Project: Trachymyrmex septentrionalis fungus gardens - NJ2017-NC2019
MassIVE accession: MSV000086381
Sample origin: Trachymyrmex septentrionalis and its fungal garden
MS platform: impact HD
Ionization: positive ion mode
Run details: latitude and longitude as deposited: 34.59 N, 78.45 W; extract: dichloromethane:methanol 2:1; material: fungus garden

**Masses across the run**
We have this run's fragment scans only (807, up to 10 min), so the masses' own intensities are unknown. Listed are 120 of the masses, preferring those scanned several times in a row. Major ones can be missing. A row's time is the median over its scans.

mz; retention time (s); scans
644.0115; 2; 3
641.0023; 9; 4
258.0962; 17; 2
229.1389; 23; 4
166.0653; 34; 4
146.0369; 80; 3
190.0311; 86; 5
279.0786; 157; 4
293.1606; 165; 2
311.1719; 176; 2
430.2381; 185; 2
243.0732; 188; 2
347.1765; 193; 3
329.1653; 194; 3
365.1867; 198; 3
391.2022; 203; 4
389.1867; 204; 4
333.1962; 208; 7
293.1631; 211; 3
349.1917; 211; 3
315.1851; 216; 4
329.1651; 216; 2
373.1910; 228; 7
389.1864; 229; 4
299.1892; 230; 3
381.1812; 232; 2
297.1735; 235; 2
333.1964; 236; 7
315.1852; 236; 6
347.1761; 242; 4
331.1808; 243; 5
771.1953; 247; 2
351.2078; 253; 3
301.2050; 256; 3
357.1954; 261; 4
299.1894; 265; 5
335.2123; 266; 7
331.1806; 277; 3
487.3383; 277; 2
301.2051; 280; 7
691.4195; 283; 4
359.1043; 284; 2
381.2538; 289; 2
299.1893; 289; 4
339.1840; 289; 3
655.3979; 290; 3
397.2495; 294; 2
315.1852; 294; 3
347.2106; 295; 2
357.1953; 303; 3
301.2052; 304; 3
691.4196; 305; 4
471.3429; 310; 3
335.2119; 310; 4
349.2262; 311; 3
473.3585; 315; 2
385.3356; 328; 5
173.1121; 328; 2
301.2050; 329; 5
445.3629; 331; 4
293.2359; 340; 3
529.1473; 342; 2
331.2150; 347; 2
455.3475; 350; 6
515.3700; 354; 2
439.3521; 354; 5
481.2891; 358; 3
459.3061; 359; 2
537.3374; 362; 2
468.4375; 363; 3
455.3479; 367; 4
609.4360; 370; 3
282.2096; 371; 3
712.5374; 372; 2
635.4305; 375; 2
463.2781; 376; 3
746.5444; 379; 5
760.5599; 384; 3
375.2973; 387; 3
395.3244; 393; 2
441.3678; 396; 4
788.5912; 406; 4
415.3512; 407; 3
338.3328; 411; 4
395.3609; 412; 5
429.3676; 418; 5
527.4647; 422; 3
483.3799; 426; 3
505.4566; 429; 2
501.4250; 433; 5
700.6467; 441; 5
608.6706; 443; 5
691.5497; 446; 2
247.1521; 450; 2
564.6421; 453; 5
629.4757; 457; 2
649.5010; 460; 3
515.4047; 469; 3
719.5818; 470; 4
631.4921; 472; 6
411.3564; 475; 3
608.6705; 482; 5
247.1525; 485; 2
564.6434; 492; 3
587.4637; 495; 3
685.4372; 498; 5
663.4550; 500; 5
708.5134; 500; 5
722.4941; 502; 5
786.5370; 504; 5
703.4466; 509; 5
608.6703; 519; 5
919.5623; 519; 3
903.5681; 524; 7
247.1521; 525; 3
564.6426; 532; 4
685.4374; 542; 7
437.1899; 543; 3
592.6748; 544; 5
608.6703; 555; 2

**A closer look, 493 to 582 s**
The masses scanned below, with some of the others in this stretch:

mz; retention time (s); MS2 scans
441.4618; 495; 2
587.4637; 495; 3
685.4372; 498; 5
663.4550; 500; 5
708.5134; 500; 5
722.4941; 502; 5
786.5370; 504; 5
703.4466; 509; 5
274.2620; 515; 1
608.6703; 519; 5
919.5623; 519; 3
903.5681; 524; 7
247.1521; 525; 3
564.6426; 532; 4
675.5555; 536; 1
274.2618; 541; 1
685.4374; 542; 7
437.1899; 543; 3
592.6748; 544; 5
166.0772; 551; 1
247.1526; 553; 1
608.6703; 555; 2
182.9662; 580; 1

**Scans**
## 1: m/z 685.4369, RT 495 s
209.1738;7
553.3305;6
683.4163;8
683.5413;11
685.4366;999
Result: Ion formula C42H63NaO4P+; adduct and structure open. This ion alone may not settle the call.

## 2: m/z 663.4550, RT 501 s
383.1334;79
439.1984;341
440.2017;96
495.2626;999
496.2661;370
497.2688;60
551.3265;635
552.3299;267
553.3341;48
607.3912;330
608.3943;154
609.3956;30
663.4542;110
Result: Ion formula C42H64O4P+; adduct and structure open. A better scan would help confirm this.

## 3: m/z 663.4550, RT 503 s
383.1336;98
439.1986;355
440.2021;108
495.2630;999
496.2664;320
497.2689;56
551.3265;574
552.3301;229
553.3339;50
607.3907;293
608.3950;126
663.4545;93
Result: Ion formula C42H64O4P+; adduct and structure open. A better scan would help confirm this.

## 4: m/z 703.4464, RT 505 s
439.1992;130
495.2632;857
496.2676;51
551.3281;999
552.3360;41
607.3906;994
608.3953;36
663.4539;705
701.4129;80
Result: Ion formula probably C42H65NaO5P+. Confidence 0.87.
Fragment ions:
663.4539 = C42H64O4P+ loss of HNaO
551.3281 = C34H48O4P+ loss of C8H17NaO
495.2632 = C28H41NaO4P+

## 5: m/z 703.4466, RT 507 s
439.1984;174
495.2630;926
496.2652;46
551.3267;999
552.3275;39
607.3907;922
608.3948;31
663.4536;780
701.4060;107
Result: Ion formula probably C42H65NaO5P+. Confidence 0.87.
Fragment ions:
663.4536 = C42H64O4P+ loss of HNaO
607.3907 = C38H56O4P+ loss of C4H9NaO
551.3267 = C32H49NaO4P+ loss of C10H16O
495.2630 = C28H41NaO4P+

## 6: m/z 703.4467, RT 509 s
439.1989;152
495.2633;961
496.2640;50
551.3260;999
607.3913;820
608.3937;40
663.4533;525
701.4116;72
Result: Ion formula probably C42H65NaO5P+. Confidence 0.87.
Fragment ions:
607.3913 = C38H56O4P+ loss of C4H9NaO
551.3260 = C32H49NaO4P+ loss of C10H16O
495.2633 = C28H41NaO4P+

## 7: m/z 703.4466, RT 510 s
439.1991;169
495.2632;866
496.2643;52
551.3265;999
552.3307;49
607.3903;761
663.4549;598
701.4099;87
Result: Ion formula probably C42H65NaO5P+. Confidence 0.87.
Fragment ions:
663.4549 = C42H64O4P+ loss of HNaO
551.3265 = C32H49NaO4P+ loss of C10H16O
495.2632 = C28H41NaO4P+

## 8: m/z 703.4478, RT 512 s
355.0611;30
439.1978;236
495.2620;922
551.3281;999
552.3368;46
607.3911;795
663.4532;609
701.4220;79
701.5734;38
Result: Ion formula probably C42H65NaO5P+. Confidence 0.87.
Fragment ions:
607.3911 = C38H56O4P+ loss of C4H9NaO
551.3281 = C34H48O4P+ loss of C8H17NaO
495.2620 = C28H41NaO4P+

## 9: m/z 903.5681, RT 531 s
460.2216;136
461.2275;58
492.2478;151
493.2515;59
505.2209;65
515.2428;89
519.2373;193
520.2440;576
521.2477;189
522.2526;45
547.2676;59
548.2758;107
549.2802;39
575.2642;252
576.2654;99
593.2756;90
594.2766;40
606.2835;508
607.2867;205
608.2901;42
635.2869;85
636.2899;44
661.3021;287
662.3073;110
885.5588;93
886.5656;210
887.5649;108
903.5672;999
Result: Ion C55H75N4O7+, likely [M+H]+ of C55H74N4O7; structure open. A better scan would help confirm this. Confidence 0.81.
Fragment ions:
903.5672 = C55H75N4O7+ precursor
661.3021 = C39H41N4O6+
635.2869 = C37H39N4O6+
593.2756 = C35H37N4O5+
575.2642 = C35H35N4O4+
548.2758 = C31H38N3O6+
520.2440 = C29H34N3O6+
519.2373 = C31H35O7+
492.2478 = C28H34N3O5+
460.2216 = C24H32N2O7+•

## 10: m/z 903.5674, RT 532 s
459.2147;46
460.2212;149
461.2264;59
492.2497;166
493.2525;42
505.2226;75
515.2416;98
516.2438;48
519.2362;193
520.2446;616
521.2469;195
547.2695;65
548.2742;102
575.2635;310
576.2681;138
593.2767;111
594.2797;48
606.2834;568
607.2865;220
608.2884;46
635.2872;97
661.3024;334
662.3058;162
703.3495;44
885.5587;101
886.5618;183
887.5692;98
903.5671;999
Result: Ion C55H75N4O7+, likely [M+H]+ of C55H74N4O7; structure open. A better scan would help confirm this. Confidence 0.76.
Fragment ions:
903.5671 = C55H75N4O7+ precursor
886.5618 = C55H74N4O6+•
703.3495 = C42H47N4O6+
661.3024 = C39H41N4O6+
635.2872 = C37H39N4O6+
593.2767 = C35H37N4O5+
575.2635 = C35H35N4O4+
548.2742 = C31H38N3O6+
520.2446 = C29H34N3O6+
492.2497 = C28H34N3O5+
460.2212 = C24H32N2O7+•

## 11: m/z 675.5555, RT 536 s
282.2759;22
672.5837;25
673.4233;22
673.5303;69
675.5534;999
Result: Reads as inorganic or metal-containing ion. A better scan would help confirm this. Confidence 0.78.

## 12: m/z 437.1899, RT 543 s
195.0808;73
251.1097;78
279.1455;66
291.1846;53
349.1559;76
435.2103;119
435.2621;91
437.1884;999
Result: Ion formula probably C25H29N2O3S+. A better scan would help confirm this.

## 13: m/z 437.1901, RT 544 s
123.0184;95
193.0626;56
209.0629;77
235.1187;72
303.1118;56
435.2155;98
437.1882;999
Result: Ion formula probably C25H29N2O3S+. A better scan would help confirm this.

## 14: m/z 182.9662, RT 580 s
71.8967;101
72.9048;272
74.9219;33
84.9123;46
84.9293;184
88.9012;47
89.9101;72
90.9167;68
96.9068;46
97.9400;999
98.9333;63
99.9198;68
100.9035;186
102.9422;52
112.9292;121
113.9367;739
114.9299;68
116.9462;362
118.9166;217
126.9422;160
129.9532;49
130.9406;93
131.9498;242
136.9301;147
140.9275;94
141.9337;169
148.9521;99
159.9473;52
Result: Reads as inorganic or metal-containing ion. Confidence 0.80.

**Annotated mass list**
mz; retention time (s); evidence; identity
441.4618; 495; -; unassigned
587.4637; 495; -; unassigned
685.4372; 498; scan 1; probably C42H63NaO4P+
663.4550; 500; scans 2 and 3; probably C42H64O4P+
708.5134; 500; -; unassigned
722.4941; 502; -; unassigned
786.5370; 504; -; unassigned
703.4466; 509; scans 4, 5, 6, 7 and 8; tentatively C42H65NaO5P+
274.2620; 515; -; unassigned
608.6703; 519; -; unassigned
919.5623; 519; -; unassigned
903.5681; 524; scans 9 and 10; probably C55H74N4O7 [M+H]+
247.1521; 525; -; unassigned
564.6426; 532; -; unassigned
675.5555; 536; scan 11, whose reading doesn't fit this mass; unassigned
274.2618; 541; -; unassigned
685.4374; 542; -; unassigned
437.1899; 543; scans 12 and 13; tentatively C25H29N2O3S+
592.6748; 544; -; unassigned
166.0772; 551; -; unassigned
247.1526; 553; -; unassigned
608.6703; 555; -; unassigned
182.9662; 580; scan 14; probably an inorganic or metal-containing ion